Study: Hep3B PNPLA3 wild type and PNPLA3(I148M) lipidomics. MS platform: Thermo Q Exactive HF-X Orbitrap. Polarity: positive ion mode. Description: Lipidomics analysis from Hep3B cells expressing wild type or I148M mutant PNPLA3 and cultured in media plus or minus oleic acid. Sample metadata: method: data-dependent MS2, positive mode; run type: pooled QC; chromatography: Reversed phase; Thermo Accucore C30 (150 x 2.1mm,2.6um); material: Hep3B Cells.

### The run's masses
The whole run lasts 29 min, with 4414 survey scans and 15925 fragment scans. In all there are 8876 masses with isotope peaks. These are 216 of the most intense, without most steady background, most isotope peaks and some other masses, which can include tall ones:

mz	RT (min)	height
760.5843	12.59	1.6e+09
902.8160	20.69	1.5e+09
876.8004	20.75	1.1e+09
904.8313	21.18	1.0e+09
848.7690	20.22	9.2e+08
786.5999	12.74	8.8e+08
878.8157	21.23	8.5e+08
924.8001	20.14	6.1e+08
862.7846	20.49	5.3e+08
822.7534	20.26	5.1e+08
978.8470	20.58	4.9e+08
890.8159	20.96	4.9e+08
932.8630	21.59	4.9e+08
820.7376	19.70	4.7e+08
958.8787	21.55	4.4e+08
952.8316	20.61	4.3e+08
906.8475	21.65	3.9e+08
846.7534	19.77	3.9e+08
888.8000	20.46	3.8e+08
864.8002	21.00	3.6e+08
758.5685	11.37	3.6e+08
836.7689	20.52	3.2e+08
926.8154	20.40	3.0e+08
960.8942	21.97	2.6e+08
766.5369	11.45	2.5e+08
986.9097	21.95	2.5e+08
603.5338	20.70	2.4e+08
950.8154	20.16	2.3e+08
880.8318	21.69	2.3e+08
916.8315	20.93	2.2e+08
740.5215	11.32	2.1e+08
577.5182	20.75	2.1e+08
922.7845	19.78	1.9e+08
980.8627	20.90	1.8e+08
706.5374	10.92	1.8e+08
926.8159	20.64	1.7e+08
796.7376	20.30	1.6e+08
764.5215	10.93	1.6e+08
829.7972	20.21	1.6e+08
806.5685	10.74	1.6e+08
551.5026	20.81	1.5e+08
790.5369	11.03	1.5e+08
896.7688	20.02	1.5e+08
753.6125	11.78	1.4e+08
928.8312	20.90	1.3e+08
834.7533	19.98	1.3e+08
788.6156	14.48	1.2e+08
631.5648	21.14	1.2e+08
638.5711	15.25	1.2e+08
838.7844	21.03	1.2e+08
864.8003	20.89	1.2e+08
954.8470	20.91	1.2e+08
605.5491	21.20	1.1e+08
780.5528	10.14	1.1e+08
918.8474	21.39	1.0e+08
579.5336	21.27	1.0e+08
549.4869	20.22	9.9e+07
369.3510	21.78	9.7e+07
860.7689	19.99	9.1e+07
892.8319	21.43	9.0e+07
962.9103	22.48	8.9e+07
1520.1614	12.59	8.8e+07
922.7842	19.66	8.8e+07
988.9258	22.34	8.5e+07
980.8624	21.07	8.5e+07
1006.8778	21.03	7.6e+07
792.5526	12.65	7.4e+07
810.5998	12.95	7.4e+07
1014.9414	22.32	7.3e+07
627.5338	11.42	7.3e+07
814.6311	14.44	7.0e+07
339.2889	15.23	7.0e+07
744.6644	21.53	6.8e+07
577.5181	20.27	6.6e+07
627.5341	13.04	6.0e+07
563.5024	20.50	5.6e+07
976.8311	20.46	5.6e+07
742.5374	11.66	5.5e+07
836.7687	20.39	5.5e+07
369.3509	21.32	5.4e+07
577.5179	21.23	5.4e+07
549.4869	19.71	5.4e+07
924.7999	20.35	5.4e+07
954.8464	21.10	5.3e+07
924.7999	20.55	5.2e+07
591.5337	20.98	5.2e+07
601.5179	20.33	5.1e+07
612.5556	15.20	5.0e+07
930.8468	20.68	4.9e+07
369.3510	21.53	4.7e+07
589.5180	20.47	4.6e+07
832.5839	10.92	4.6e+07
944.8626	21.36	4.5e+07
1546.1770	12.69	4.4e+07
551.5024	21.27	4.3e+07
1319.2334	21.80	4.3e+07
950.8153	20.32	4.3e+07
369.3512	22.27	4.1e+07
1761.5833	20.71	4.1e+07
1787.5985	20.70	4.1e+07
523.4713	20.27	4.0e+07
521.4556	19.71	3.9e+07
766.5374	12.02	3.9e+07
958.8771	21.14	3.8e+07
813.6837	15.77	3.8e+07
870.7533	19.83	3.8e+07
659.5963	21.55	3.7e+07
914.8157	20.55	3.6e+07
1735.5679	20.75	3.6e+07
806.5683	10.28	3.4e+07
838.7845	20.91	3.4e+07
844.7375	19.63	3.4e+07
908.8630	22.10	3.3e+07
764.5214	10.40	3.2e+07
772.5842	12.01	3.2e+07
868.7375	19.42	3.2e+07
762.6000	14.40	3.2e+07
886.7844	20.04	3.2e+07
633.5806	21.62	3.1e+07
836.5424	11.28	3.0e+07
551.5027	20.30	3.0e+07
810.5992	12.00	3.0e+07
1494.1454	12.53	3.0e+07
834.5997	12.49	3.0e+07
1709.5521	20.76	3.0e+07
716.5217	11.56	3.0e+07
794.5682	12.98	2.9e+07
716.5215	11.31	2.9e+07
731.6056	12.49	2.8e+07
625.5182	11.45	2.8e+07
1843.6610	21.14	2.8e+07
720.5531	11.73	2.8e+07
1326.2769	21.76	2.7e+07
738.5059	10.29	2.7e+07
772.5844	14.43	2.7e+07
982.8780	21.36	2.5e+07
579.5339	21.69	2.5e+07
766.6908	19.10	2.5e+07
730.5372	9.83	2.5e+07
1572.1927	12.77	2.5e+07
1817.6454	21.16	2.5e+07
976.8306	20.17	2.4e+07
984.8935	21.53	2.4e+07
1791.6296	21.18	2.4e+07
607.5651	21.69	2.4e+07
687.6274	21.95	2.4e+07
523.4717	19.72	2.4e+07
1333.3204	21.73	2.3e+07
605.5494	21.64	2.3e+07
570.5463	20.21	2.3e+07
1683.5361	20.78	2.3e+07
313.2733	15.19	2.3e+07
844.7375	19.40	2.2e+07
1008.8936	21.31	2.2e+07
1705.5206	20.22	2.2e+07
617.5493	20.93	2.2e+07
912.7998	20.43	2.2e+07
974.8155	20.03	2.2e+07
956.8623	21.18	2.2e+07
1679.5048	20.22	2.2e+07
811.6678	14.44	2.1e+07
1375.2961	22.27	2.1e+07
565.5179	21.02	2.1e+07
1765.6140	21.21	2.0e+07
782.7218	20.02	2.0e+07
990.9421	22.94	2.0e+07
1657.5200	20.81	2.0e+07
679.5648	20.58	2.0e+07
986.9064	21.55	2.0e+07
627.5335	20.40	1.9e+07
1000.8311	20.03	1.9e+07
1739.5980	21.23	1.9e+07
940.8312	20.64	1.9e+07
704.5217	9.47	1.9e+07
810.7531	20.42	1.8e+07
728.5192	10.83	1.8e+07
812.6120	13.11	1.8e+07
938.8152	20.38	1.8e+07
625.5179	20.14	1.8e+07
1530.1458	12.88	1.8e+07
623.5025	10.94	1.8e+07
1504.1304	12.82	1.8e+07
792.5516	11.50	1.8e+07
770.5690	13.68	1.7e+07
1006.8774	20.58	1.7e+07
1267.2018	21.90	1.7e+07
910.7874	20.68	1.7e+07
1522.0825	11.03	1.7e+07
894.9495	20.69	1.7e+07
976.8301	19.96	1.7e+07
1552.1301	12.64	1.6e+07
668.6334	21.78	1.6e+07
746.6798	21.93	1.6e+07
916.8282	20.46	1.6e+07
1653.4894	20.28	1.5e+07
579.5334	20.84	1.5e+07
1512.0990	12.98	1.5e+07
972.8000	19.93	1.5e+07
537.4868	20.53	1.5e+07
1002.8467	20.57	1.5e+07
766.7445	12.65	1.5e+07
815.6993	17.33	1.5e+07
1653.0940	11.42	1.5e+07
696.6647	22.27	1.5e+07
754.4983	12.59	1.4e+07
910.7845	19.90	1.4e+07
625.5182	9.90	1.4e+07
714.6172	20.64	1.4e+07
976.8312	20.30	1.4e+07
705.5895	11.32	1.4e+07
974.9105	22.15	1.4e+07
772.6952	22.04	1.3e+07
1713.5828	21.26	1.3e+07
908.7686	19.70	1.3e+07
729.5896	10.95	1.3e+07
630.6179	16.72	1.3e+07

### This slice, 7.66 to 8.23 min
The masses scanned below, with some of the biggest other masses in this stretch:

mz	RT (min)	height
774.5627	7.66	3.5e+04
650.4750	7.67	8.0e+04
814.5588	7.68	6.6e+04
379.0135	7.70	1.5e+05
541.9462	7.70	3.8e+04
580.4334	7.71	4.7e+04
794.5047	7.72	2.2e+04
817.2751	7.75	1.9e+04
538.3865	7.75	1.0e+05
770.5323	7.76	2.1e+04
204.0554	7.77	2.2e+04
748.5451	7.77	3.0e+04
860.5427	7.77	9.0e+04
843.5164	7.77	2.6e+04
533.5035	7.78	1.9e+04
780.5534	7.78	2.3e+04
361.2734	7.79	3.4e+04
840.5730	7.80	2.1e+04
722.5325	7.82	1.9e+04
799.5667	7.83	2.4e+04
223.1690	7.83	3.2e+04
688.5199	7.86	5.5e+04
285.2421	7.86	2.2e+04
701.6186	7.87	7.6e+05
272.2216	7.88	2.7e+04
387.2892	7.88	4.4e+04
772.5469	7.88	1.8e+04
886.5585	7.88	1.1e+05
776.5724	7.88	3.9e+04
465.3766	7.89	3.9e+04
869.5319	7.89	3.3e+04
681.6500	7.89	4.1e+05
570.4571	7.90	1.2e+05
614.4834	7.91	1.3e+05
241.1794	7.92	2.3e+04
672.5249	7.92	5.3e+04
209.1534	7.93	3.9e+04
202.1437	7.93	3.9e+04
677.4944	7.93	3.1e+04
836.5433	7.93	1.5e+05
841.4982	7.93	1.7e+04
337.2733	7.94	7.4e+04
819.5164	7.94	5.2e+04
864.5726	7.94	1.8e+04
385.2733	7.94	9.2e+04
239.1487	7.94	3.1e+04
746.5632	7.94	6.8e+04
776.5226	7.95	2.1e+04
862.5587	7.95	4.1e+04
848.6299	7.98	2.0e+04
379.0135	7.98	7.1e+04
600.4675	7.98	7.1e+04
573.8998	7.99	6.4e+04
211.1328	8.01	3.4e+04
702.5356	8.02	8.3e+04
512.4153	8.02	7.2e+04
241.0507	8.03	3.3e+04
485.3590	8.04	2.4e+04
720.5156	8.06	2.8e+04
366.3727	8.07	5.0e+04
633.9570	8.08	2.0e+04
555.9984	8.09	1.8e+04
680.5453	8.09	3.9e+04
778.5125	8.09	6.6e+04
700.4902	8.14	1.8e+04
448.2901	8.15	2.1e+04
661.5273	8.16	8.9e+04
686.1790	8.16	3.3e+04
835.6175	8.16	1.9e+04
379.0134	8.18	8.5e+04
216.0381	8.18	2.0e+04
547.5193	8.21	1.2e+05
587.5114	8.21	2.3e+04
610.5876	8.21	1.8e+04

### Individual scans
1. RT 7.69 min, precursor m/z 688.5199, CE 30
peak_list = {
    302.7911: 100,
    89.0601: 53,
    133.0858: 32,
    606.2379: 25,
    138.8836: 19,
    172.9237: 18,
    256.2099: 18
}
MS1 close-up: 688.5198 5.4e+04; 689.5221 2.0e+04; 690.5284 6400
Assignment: Tentative composition C34H74NO12+. Some main peaks are unassigned, so the spectrum may be mixed.

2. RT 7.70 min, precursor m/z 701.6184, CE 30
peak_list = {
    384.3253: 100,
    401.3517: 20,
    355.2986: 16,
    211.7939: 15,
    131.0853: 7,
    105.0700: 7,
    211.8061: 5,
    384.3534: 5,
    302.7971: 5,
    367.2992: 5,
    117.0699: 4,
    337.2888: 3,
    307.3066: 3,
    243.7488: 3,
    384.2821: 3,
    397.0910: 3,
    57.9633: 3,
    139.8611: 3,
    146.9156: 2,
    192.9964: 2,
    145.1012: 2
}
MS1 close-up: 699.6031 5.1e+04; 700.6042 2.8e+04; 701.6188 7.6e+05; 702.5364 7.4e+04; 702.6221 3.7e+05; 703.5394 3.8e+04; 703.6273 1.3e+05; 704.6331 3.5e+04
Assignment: Tentative composition C44H81N2O4+. (p = 0.67).
Peak assignments:
105.0700 C8H9+
117.0699 C9H9+
131.0853 C10H11+
Structure candidates for C44H80N2O4 [M+H]+, most likely first:
CCCCCCC(O)CCCCCCCCCCC(=O)NCc1cccc(CNC(=O)CCCCCCCCCCC(O)CCCCCC)c1, p=31%
none of these, p=69%

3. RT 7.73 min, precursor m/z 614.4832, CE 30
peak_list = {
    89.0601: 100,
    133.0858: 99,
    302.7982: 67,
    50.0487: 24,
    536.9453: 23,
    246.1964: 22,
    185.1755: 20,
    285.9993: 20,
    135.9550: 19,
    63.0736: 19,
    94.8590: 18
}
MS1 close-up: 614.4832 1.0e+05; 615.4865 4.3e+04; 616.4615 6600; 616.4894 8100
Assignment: Tentative composition C31H68NO10+.

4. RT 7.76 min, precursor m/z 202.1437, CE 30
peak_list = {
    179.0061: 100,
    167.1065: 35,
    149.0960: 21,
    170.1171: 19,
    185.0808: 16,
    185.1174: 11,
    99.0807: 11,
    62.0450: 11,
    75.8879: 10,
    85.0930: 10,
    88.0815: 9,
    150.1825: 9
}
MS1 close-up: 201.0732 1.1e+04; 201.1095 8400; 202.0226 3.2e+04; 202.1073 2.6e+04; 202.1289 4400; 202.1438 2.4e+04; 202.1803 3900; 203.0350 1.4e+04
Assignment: Tentative composition C10H20NO3+. The call may need more than this one scan. The spectrum may be mixed.

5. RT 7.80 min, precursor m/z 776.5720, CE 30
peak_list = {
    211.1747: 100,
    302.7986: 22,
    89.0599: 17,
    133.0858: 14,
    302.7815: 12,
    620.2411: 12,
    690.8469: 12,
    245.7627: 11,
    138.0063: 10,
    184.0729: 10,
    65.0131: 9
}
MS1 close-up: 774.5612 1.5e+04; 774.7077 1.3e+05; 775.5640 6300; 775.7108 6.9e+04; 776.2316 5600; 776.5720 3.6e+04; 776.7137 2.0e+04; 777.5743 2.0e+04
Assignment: Unknown.

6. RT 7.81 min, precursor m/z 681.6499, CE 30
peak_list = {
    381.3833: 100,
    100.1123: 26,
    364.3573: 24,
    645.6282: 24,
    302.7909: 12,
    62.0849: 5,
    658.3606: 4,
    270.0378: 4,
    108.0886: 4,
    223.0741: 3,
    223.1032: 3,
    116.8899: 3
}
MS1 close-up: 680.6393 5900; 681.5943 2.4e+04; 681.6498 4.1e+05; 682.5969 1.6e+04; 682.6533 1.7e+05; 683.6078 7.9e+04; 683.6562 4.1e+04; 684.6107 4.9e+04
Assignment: Ion formula C42H85N2O4+; adduct and structure open.

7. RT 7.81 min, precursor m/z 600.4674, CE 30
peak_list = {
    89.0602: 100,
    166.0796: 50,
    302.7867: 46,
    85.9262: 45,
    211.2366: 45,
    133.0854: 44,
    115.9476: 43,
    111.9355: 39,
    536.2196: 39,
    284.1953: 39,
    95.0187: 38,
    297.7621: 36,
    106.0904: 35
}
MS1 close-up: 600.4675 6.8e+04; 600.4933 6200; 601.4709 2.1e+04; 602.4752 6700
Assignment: Polidocanol, CCCCCCCCCCCCOCCOCCOCCOCCOCCOCCOCCOCCOCCO or a close isomer (C30H62O10, [M+NH4]+). Some main peaks are unassigned, so the spectrum may be mixed.

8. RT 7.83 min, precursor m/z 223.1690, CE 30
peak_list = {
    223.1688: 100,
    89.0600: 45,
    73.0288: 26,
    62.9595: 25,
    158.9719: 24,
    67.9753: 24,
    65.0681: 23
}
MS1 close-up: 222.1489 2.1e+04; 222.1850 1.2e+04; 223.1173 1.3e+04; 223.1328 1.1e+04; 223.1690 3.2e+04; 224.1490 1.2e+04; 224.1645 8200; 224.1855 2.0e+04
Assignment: Tentative composition C14H23O2+. The spectrum may be mixed.

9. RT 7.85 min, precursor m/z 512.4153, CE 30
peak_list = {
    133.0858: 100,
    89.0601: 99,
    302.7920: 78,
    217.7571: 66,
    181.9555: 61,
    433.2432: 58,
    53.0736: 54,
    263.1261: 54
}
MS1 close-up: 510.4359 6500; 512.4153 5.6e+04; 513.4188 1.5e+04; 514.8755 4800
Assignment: Tentative composition C26H58NO8+. Some main peaks are unassigned, so the spectrum may be mixed.

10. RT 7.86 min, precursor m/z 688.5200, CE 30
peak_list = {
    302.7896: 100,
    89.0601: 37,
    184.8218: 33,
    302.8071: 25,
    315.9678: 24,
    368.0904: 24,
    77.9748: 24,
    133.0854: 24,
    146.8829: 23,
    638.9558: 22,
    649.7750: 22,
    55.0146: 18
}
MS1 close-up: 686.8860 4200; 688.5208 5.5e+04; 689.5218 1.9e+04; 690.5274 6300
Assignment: Likely inorganic or metal-containing ion. (p = 0.65)

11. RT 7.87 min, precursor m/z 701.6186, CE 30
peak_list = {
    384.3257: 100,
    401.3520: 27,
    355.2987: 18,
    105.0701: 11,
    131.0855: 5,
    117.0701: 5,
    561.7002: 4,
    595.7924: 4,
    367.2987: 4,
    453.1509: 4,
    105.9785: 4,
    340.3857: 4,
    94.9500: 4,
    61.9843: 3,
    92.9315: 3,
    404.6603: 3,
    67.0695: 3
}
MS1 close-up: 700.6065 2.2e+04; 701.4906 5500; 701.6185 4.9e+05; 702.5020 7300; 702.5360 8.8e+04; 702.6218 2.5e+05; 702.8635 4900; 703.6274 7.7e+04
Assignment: Tentative composition C44H81N2O4+.

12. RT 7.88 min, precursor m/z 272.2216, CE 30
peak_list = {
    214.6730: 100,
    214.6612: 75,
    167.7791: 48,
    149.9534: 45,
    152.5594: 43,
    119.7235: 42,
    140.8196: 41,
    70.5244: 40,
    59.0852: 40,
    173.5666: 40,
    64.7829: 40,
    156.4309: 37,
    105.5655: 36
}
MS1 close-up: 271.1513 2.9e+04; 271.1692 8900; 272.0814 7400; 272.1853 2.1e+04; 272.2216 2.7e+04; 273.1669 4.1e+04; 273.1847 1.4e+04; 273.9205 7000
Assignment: Tentative composition C15H30NO3+. Some main peaks are unassigned, so the spectrum may be mixed. The spectrum may be mixed.

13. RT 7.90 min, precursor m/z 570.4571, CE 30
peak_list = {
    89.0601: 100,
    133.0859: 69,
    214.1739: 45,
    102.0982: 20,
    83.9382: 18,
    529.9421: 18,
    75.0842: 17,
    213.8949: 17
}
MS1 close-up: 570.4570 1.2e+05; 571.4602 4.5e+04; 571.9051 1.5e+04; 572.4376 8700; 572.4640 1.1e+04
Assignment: Unknown.

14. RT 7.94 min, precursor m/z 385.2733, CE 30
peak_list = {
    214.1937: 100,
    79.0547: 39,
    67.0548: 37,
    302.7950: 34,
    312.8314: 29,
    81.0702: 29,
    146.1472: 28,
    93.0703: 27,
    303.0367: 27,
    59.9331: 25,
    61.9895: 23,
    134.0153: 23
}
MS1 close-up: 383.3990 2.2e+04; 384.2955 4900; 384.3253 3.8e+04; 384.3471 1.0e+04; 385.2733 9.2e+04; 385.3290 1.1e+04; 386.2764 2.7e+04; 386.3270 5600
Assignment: Tentative composition C25H37O3+. The call may need more than this one scan. (p = 0.81).
Peak assignments:
67.0548 C5H7+
79.0547 C6H7+
81.0702 C6H9+
93.0703 C7H9+

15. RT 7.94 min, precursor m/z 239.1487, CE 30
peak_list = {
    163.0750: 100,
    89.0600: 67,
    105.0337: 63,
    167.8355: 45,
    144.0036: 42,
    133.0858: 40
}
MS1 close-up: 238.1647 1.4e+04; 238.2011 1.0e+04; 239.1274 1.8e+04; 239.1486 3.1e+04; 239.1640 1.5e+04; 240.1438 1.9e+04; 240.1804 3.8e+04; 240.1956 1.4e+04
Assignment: Tentative composition C10H23O6+. Some main peaks are unassigned, so the spectrum may be mixed. The spectrum may be mixed.

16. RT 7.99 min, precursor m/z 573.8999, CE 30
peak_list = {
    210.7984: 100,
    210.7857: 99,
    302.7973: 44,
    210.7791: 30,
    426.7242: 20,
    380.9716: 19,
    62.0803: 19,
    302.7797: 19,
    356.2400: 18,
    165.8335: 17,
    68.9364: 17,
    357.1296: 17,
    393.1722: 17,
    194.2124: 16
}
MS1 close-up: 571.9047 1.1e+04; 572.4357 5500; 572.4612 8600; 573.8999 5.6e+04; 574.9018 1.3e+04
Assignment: Likely inorganic or metal-containing ion. (p = 0.65)

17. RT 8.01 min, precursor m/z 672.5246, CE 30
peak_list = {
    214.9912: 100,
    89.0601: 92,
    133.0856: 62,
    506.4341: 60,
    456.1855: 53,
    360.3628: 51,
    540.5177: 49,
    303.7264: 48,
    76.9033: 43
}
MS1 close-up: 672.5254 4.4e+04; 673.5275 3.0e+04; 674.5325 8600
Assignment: Tentative composition C34H74NO11+.

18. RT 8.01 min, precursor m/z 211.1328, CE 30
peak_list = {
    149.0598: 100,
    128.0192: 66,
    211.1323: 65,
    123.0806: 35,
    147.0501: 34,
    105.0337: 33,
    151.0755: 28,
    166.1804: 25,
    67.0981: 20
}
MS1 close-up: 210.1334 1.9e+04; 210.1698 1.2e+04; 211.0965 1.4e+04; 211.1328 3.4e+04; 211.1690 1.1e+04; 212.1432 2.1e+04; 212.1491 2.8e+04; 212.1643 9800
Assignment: Likely formula C12H18O3 ([M+H]+, ion C12H19O3+). (p = 0.72).
Peak assignments:
105.0337 C7H5O+
123.0806 C8H11O+ (loss of C4H8O2)
149.0598 C9H9O2+
151.0755 C9H11O2+ (loss of C3H8O)
211.1323 precursor

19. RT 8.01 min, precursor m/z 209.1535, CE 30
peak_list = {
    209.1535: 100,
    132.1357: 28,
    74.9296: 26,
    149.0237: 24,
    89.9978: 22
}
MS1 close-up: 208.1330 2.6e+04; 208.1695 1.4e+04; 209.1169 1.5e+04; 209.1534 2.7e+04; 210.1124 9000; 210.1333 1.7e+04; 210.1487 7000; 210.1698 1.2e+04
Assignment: Tentative composition C13H21O2+. This scan alone may not settle the call. Some main peaks are unassigned, so the spectrum may be mixed. The spectrum may be mixed.

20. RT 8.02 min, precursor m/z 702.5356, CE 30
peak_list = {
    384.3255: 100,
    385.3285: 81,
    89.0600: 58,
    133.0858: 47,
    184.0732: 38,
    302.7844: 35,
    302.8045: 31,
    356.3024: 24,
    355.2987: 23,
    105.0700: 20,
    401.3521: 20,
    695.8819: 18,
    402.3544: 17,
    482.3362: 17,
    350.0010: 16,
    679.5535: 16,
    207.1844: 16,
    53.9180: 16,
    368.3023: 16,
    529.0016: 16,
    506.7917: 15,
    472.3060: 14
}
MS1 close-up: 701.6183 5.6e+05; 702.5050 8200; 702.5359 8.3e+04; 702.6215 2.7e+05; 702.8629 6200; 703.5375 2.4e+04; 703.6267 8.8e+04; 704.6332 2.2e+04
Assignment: No annotation. The spectrum may be mixed.

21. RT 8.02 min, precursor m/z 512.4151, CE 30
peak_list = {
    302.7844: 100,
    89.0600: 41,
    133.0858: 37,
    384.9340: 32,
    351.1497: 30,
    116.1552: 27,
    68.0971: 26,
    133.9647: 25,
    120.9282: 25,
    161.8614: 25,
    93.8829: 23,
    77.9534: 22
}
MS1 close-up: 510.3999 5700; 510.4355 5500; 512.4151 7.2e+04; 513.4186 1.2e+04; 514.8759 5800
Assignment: Unassigned.

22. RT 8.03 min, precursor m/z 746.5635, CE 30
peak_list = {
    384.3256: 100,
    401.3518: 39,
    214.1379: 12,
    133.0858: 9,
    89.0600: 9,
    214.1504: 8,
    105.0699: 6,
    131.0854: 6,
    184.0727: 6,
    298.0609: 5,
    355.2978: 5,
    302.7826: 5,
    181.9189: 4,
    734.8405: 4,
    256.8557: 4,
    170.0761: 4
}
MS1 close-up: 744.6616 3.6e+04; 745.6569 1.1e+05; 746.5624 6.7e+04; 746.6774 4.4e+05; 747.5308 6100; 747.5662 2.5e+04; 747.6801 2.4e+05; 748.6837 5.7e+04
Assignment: No confident match or formula. The spectrum may be mixed.

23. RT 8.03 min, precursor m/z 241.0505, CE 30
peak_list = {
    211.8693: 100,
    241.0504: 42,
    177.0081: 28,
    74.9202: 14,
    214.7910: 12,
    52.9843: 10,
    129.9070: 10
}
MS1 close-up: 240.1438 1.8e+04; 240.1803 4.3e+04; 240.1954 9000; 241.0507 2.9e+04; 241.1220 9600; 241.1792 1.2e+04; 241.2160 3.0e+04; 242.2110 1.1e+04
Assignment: Likely inorganic or metal-containing ion. (p = 0.65) The spectrum may be mixed.

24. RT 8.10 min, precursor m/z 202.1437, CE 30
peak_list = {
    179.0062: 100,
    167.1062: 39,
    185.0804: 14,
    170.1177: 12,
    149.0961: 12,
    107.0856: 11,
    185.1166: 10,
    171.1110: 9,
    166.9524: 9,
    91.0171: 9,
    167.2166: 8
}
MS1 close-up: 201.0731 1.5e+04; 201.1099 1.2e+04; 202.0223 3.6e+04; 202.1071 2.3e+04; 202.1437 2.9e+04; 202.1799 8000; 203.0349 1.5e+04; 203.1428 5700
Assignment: Tentative composition C10H20NO3+. The call may need more than this one scan. The spectrum may be mixed.

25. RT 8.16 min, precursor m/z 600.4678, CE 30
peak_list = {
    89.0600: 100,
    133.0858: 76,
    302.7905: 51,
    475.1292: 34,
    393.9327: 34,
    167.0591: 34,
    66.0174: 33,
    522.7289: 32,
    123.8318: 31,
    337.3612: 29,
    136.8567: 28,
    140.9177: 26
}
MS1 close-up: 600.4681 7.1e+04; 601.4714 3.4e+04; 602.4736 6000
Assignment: Polidocanol, CCCCCCCCCCCCOCCOCCOCCOCCOCCOCCOCCOCCOCCO or a close isomer (C30H62O10, [M+NH4]+).

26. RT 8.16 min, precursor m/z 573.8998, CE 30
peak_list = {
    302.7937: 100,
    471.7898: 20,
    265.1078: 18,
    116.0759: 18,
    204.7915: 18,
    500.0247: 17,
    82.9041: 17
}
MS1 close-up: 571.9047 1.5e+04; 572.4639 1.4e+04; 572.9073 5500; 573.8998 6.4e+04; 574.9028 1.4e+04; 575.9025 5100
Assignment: Likely inorganic or metal-containing ion. (p = 0.65)

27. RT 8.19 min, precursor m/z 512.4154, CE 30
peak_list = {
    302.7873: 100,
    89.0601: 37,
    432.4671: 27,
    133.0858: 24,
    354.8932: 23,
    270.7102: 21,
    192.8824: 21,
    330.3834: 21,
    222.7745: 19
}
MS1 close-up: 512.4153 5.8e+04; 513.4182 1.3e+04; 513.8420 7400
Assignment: No confident match or formula.

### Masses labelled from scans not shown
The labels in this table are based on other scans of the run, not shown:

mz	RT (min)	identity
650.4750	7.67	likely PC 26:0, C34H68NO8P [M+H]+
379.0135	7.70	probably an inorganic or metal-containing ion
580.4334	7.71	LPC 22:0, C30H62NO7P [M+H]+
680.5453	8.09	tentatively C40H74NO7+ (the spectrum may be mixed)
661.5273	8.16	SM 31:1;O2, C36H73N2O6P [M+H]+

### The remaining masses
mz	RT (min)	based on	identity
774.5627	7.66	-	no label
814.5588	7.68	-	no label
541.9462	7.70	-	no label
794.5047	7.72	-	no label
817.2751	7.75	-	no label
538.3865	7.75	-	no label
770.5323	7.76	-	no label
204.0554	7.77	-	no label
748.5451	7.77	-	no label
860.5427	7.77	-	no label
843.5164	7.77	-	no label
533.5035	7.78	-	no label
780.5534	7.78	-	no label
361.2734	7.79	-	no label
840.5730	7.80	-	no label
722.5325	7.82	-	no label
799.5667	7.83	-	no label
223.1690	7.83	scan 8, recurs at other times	tentatively C14H23O2+ (the spectrum may be mixed) (perhaps background, or a peak's tail)
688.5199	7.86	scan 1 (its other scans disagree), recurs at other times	tentatively C34H74NO12+ (the spectrum may be mixed) (perhaps background, or a peak's tail)
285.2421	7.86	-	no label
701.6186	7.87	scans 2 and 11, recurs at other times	tentatively C44H81N2O4+ (perhaps background, or a peak's tail)
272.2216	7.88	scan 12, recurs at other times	tentatively C15H30NO3+ (the spectrum may be mixed) (perhaps background, or a peak's tail)
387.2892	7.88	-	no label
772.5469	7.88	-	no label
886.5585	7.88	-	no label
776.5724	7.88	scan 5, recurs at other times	no label (perhaps background, or a peak's tail)
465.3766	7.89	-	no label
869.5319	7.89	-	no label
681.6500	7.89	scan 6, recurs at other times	probably C42H85N2O4+ (perhaps background, or a peak's tail)
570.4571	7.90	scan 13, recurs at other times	no label (perhaps background, or a peak's tail)
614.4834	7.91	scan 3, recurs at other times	tentatively C31H68NO10+ (perhaps background, or a peak's tail)
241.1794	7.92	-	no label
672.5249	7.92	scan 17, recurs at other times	tentatively C34H74NO11+ (perhaps background, or a peak's tail)
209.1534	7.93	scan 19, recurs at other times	tentatively C13H21O2+ (the spectrum may be mixed) (perhaps background, or a peak's tail)
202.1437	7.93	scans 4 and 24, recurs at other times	tentatively C10H20NO3+ (the spectrum may be mixed) (perhaps background, or a peak's tail)
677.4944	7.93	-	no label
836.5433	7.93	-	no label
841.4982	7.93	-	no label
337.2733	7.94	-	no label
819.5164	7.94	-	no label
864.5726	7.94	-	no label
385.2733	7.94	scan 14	tentatively C25H37O3+
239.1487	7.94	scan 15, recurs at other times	tentatively C10H23O6+ (the spectrum may be mixed) (perhaps background, or a peak's tail)
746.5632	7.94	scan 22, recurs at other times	no label (perhaps background, or a peak's tail)
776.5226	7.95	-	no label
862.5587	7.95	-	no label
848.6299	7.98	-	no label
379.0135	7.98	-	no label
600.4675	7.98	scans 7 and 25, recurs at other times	likely Polidocanol or an isomer, C30H62O10 [M+NH4]+ (the spectrum may be mixed), usually a lab contaminant (perhaps background, or a peak's tail)
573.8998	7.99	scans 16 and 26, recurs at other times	probably an inorganic or metal-containing ion (perhaps background, or a peak's tail)
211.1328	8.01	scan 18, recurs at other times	probably C12H18O3 [M+H]+ (perhaps background, or a peak's tail)
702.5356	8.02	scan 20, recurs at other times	no label (perhaps background, or a peak's tail)
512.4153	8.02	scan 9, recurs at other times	tentatively C26H58NO8+ (the spectrum may be mixed) (perhaps background, or a peak's tail)
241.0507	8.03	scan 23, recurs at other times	probably an inorganic or metal-containing ion (perhaps background, or a peak's tail)
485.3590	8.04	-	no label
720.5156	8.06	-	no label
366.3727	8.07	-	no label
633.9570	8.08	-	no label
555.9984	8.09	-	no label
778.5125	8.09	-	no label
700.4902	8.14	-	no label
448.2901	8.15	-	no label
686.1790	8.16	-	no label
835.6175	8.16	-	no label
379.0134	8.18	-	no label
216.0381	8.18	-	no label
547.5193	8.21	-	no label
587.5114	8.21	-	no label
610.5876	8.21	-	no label